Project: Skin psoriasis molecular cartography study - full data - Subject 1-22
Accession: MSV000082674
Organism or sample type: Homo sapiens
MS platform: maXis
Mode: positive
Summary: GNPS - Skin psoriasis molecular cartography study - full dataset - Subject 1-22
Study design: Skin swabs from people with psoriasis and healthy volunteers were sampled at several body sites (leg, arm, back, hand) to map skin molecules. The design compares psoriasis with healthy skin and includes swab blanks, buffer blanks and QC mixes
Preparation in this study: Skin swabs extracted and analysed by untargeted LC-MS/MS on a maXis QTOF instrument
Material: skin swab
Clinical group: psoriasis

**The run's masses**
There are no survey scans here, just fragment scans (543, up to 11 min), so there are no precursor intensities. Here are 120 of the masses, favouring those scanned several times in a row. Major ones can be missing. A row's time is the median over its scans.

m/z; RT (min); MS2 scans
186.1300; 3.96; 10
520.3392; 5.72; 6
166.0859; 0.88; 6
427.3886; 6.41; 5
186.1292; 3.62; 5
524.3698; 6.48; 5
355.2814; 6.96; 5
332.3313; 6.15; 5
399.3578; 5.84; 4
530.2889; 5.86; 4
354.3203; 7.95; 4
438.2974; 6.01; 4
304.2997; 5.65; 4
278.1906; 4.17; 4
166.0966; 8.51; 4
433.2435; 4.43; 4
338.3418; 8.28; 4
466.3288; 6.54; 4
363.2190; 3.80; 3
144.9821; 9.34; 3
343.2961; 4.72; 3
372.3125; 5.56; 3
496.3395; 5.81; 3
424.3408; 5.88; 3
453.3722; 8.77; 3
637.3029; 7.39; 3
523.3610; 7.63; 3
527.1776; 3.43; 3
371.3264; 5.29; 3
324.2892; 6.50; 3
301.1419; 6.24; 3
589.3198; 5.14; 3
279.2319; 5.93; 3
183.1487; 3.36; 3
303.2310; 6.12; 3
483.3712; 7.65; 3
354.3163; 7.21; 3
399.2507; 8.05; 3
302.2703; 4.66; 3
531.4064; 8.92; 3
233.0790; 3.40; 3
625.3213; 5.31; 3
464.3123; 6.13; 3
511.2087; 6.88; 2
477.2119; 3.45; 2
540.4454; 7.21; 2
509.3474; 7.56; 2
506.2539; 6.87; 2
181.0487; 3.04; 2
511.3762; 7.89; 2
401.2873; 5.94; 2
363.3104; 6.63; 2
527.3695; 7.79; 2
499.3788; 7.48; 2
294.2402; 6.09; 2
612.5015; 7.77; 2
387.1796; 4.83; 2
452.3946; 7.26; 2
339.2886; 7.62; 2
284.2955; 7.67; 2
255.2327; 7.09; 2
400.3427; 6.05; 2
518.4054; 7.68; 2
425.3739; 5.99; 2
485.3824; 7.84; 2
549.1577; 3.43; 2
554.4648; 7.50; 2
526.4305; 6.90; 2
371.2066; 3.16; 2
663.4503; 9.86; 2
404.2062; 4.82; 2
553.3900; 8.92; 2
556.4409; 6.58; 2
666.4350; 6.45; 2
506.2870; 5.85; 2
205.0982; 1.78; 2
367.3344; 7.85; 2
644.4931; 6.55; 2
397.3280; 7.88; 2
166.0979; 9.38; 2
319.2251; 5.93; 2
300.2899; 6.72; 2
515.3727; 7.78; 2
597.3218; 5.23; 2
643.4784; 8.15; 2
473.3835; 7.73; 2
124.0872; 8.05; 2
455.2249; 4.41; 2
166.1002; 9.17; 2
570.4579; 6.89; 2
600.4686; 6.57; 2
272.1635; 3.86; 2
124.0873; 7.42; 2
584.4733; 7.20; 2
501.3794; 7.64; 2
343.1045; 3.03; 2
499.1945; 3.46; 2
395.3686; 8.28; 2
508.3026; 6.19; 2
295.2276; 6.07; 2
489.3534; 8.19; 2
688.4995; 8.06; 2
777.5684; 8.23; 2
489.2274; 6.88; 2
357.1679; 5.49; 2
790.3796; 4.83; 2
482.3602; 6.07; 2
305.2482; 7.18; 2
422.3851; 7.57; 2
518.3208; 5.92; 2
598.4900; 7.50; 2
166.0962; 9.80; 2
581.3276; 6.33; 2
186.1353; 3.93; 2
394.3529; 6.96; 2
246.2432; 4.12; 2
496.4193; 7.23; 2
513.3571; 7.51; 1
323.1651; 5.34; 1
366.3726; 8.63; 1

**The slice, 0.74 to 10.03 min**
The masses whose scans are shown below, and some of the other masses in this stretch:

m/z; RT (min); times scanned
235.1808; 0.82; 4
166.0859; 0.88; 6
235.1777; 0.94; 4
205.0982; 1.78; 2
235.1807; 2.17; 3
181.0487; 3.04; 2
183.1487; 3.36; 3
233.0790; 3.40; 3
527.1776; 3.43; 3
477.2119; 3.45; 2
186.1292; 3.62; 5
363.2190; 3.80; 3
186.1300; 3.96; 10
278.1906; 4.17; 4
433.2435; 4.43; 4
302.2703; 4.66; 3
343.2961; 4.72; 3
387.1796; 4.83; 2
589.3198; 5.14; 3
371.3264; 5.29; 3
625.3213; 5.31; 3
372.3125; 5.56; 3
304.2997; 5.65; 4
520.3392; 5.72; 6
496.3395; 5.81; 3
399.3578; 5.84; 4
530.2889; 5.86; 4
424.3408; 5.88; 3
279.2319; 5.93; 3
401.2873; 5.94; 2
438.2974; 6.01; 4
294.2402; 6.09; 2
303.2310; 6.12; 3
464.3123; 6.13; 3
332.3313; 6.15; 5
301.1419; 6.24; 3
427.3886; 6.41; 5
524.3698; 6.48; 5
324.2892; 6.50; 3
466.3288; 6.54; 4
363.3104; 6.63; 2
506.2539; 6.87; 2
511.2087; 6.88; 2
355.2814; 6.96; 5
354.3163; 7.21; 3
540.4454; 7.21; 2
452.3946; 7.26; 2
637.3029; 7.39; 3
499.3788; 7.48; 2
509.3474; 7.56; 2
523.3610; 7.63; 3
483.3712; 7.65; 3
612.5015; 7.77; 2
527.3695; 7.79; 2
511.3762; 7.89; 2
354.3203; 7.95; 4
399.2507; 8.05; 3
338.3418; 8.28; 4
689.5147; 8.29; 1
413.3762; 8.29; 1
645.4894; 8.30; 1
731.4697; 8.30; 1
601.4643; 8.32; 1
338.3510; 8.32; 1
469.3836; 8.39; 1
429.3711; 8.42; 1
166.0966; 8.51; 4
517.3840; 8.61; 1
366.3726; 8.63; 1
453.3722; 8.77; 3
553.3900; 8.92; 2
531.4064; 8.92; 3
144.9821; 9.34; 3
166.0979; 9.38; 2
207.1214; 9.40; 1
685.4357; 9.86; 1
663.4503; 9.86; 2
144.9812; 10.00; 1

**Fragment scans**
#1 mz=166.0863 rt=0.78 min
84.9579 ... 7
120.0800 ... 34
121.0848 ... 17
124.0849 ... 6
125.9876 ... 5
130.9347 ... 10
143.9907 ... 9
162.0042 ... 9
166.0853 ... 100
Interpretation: Ion C9H12NO2+, likely [M+H]+ of C9H11NO2; structure open.

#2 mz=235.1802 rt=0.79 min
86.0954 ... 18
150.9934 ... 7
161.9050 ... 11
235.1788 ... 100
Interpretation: Ion C14H23N2O+, likely [M+H]+ of C14H22N2O; structure open.

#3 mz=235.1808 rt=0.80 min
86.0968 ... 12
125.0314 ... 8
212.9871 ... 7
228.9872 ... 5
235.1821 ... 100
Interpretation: Ion C14H23N2O+, likely [M+H]+ of C14H22N2O; structure open.

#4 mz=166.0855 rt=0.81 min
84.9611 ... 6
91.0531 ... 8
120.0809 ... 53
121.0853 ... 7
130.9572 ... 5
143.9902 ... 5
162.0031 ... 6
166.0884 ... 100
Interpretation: Mass differences fit CH2O2 to 120.0809, C2H5NO2 to 91.0531. Candidate ion formulas, none certain: C9H12NO2+ 0.71. If right, neutral C9H11NO2, [M+H]+. Under C9H12NO2+: assigned product ions: 120.0809 C8H10N+, 91.0531 C7H7+. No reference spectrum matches.

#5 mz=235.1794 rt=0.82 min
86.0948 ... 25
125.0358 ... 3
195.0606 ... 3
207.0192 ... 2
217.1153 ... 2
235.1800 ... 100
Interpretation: The ion is C14H23N2O+. A better scan would help confirm this.

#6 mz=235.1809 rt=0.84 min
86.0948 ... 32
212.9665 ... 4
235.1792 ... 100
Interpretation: The ion is C14H23N2O+. A better scan would help confirm this.

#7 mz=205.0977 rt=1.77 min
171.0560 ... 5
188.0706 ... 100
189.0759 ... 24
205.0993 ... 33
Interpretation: Ion C11H13N2O2+, likely [M+H]+ of C11H12N2O2; structure open. Confidence 0.83.
Chance of each structure for C11H12N2O2 [M+H]+:
- 14% 5-[3-(aminomethyl)phenyl]pyrrolidine-2,4-dione, NCc1cccc(C2NC(=O)CC2=O)c1
- 86% something else
Peak assignments:
- 171.0560 = C10H7N2O+
- 188.0706 = C11H10NO2+
- 205.0993 = C11H13N2O2+ precursor

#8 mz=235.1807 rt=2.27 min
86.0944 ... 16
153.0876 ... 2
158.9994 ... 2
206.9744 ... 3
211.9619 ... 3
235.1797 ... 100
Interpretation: Ion C14H23N2O+, likely [M+H]+ of C14H22N2O; structure open.

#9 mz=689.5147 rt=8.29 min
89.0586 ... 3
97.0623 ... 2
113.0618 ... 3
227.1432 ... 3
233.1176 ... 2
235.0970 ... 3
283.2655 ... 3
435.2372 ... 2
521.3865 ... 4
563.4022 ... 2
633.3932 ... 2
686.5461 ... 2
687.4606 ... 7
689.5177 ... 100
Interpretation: Best ion formula, uncertain: C36H74NaO10+. This ion alone may not settle the call.

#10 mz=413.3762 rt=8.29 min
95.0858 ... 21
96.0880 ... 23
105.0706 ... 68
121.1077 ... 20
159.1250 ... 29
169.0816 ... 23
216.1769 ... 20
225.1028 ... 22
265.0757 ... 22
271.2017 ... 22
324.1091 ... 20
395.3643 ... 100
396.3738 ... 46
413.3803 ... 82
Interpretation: Best ion formula, uncertain: C29H49O+.

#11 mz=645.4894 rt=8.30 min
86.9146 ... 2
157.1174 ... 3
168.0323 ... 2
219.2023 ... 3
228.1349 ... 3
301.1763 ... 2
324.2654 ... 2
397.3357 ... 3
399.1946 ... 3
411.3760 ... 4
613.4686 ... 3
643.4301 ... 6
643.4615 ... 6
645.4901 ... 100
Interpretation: Best ion formula, uncertain: C34H70NaO9+. This ion alone may not settle the call.

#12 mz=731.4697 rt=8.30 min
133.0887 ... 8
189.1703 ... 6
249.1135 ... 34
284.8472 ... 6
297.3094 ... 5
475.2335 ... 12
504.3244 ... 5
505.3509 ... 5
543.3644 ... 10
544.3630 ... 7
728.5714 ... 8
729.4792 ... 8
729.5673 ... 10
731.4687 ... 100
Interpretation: Best ion formula, uncertain: C40H68NaO10+. Confidence 0.51.
Peak assignments:
- 249.1135 = C14H17O4+
- 475.2335 = C24H36NaO8+
- 544.3630 = C29H52O9+•
- 731.4687 = C40H68NaO10+ precursor

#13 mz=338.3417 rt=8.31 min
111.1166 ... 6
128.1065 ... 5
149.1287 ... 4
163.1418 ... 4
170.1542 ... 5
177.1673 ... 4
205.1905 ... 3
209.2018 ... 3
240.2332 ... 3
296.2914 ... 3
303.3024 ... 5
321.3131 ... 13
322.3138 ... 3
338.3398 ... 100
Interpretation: The ion is C22H44NO+.

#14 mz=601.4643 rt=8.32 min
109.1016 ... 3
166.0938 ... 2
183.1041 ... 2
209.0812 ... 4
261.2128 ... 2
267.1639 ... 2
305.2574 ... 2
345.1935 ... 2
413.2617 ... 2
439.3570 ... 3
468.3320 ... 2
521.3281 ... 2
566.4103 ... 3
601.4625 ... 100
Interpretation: Best ion formula, uncertain: C32H66NaO8+. This ion alone may not settle the call.

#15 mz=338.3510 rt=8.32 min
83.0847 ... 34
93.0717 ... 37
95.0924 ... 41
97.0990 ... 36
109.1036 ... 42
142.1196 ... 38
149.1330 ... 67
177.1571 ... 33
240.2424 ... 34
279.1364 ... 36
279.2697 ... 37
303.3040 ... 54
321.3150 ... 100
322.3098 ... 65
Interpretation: Fragments with one fitting formula: 83.0847 C6H11+. No confident formula. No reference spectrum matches.

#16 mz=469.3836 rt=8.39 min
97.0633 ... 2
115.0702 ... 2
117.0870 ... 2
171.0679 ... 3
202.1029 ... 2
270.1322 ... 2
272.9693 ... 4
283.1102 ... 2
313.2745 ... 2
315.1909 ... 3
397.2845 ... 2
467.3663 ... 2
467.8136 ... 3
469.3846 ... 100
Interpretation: Best ion formula, uncertain: C26H54NaO5+. This ion alone may not settle the call.

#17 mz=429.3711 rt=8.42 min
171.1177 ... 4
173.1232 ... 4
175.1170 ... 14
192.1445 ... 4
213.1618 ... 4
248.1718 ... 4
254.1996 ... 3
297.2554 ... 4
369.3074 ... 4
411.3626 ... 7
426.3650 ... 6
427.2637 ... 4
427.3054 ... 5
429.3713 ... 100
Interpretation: Mass differences fit H2O to 411.3626. Fragments with one fitting formula: 171.1177 C13H15+. No confident formula. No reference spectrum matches.

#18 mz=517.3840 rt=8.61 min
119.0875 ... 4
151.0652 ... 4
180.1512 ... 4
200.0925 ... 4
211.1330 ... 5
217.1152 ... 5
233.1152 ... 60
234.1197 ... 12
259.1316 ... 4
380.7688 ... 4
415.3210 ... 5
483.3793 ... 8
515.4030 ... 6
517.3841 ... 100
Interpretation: Best ion formula, uncertain: C32H53O5+. A better scan would help confirm this. Confidence 0.72.
Peak assignments:
- 211.1330 = C12H19O3+
- 233.1152 = C14H17O3+
- 259.1316 = C16H19O3+
- 415.3210 = C27H43O3+
- 517.3841 = C32H53O5+ precursor

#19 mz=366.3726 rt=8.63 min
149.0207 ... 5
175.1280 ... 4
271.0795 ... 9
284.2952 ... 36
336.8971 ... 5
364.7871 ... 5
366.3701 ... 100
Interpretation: Best ion formula, uncertain: C24H48NO+. Confidence 0.85.
Chance of each structure for C24H47NO [M+H]+:
- 14% N-cyclohexyloctadecanamide, CCCCCCCCCCCCCCCCCC(=O)NC1CCCCC1
- 86% something else
Peak assignments:
- 284.2952 = C18H38NO+
- 366.3701 = C24H48NO+ precursor

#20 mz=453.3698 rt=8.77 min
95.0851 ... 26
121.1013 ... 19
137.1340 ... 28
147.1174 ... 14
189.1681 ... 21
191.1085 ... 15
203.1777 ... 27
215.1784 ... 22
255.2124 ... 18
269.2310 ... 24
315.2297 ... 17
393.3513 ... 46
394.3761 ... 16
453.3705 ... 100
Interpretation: Best ion formula, uncertain: C31H49O2+.

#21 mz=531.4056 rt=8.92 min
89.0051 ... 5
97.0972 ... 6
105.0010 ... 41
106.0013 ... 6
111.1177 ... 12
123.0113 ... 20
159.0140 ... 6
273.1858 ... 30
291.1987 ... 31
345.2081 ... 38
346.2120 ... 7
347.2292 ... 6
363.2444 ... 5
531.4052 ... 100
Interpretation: [M+H]+ of C30H58O5S; probably CCCCCCCCCCCCOC(=O)CCSCCC(=O)OCCCCCCC(O)CCCCC or a near isomer. Confidence 0.75.
Chance of each structure for C30H58O5S [M+H]+:
- 43% CCCCCCCCCCCCOC(=O)CCSCCC(=O)OCCCCCCC(O)CCCCC
- 20% Didodecyl 3,3'-sulphinylbispropionate, CCCCCCCCCCCCOC(=O)CC[S+]([O-])CCC(=O)OCCCCCCCCCCCC
- 10% CCCCCCCCCCCCOC(=O)CCSCC(O)C(=O)OCCCCCCCCCCCC
- 27% something else
Peak assignments:
- 89.0051 = C3H5OS+
- 105.0010 = C3H5O2S+
- 111.1177 = C8H15+
- 123.0113 = C3H7O3S+
- 273.1858 = C18H25O2+
- 291.1987 = C15H31O3S+
- 345.2081 = C18H33O4S+
- 531.4052 = C30H59O5S+ precursor

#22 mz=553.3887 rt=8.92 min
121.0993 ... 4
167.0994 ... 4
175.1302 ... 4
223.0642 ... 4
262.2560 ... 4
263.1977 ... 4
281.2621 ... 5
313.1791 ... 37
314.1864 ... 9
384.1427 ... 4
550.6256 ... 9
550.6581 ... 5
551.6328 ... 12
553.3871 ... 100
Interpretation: Elutes with scan 21, and the two masses fit one molecule, C30H58O5S, as [M+H]+ there and [M+Na]+ here. Without that clue: [M+Na]+ of C33H54O5; a weak lead is vitamin e succinate, Cc1c(C)c2c(c(C)c1OC(=O)CCC(=O)O)CCC(C)(CCCC(C)CCCC(C)CCCC(C)C)O2 or something close to it. Confidence 0.54. Class: Prenol lipids. A better scan would help confirm this.
Peak assignments:
- 263.1977 = C15H28NaO2+
- 553.3871 = C33H54NaO5+ precursor

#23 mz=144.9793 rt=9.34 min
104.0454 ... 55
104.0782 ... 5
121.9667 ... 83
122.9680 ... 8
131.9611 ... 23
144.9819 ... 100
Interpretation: Reads as inorganic or metal-containing ion. Confidence 0.80.

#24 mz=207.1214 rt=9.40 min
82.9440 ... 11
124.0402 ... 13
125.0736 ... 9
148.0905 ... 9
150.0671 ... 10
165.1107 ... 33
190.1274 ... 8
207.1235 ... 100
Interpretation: Mass differences fit C2H2O to 165.1107. No confident formula. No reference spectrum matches.

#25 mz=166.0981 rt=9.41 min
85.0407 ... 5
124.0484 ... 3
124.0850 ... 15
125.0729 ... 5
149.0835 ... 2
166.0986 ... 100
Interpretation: Best ion formula, uncertain: C8H12N3O+. A better scan would help confirm this.

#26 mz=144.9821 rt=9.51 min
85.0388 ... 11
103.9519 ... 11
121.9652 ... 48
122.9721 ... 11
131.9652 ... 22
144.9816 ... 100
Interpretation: Best ion formula, uncertain: C2H7ClO3P+. Some main peaks are unassigned, so the spectrum may be mixed.

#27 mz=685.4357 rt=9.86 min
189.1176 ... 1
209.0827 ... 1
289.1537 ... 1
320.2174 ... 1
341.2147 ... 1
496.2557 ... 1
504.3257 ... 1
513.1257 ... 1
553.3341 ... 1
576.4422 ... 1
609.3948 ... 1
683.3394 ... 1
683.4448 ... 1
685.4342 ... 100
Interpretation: The ion is C42H63NaO4P+. This ion alone may not settle the call.

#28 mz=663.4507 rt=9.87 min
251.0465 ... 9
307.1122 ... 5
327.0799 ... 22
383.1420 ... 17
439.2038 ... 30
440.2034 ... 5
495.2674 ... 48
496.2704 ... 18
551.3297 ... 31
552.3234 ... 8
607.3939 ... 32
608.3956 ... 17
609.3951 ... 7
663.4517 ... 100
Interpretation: Tentative: Tris(2,4-di-tert-butylphenyl)phosphate (C42H63O4P, [M+H]+), CC(C)(C)c1ccc(OP(=O)(Oc2ccc(C(C)(C)C)cc2C(C)(C)C)Oc2ccc(C(C)(C)C)cc2C(C)(C)C)c(C(C)(C)C)c1, or a close isomer.
Peak assignments:
- 383.1420 = C22H24O4P+
- 439.2038 = C26H32O4P+
- 495.2674 = C30H40O4P+
- 551.3297 = C34H48O4P+
- 607.3939 = C38H56O4P+
- 608.3956 = C38H57O4P+•
- 663.4517 = C42H64O4P+ precursor

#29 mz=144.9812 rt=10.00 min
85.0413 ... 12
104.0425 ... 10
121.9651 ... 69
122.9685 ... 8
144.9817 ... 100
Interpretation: Reads as inorganic or metal-containing ion. Confidence 0.80.

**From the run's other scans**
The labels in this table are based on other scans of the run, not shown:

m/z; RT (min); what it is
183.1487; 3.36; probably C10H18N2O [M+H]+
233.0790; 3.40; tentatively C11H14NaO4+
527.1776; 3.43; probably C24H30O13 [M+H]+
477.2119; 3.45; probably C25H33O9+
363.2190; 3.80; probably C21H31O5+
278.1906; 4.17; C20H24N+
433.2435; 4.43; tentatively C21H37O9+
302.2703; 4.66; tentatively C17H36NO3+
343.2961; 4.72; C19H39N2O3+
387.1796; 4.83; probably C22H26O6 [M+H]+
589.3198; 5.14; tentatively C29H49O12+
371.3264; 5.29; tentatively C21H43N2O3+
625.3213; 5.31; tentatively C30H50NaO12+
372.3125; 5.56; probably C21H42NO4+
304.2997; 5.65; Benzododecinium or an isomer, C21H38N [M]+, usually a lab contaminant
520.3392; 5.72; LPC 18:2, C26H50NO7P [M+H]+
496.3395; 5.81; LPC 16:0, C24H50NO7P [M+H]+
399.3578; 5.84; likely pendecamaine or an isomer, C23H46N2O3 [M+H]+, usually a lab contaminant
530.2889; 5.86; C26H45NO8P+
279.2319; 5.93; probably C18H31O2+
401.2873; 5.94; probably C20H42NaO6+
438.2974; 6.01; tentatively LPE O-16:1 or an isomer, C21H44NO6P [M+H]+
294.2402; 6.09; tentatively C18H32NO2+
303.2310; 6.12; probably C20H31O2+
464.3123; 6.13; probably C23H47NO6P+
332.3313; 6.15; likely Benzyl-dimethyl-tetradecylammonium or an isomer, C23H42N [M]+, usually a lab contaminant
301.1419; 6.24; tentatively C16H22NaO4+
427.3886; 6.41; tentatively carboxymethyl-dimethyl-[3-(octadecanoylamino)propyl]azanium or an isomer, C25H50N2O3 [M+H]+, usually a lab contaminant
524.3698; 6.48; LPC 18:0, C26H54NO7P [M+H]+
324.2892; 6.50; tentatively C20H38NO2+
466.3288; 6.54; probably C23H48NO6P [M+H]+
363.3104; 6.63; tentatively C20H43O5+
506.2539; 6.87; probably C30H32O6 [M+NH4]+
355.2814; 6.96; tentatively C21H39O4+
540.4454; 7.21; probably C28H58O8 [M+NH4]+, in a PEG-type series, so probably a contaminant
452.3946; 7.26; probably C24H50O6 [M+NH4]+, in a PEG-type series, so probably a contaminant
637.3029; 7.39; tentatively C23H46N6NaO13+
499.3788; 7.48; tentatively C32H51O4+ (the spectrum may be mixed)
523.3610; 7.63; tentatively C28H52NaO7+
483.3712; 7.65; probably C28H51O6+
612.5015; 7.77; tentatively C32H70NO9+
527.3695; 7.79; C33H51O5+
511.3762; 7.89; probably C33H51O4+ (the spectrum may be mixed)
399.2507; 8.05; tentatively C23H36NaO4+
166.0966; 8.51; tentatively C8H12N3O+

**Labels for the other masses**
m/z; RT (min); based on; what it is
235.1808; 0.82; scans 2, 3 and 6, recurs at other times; probably C14H22N2O [M+H]+ (perhaps background, or a peak's tail)
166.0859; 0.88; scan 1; probably C9H11NO2 [M+H]+
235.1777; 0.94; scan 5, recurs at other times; probably C14H23N2O+ (perhaps background, or a peak's tail)
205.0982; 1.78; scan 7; probably C11H12N2O2 [M+H]+
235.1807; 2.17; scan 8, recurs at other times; probably C14H22N2O [M+H]+ (perhaps background, or a peak's tail)
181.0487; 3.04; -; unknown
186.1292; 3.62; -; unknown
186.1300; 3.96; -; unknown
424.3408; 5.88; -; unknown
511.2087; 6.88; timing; probably [M+Na]+ of the molecule that gives 506.2539 (C30H32O6)
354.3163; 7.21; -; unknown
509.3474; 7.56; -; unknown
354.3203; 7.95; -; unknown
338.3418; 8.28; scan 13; probably C22H44NO+
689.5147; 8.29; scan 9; tentatively C36H74NaO10+
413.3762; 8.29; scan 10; tentatively C29H49O+
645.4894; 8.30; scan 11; tentatively C34H70NaO9+
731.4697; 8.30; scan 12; tentatively C40H68NaO10+
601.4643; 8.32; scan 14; tentatively C32H66NaO8+
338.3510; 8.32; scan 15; unknown
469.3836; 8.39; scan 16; tentatively C26H54NaO5+
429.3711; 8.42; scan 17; unknown
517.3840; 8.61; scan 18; tentatively C32H53O5+
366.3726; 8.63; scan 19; tentatively C24H48NO+
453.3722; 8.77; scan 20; tentatively C31H49O2+
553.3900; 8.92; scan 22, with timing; tentatively vitamin e succinate or an isomer, C33H54O5 [M+Na]+, though it may just be [M+Na]+ of the molecule that gives 531.4064 (likely CCCCCCCCCCCCOC(=O)CCSCCC(=O)OCCCCCCC(O)CCCCC or an isomer), usually a lab contaminant
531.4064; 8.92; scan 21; likely CCCCCCCCCCCCOC(=O)CCSCCC(=O)OCCCCCCC(O)CCCCC or an isomer, C30H58O5S [M+H]+, usually a lab contaminant
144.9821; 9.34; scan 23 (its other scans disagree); probably an inorganic or metal-containing ion
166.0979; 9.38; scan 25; tentatively C8H12N3O+
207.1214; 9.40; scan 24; unknown
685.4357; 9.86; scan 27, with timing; probably [M+Na]+ of the molecule that gives 663.4503 (tentatively Tris(2,4-di-tert-butylphenyl)phosphate or an isomer), usually a lab contaminant
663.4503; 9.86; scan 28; tentatively Tris(2,4-di-tert-butylphenyl)phosphate or an isomer, C42H63O4P [M+H]+, usually a lab contaminant
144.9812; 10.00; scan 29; probably an inorganic or metal-containing ion

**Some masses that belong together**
- At 6.87 min, 2 masses probably come from one molecule, C30H32O6: 506.2539 [M+NH4]+ and 511.2087 [M+Na]+.
- At 9.86 min, 2 masses probably come from one molecule, tentatively Tris(2,4-di-tert-butylphenyl)phosphate or an isomer (C42H63O4P), usually a lab contaminant: 663.4503 [M+H]+ and 685.4357 [M+Na]+.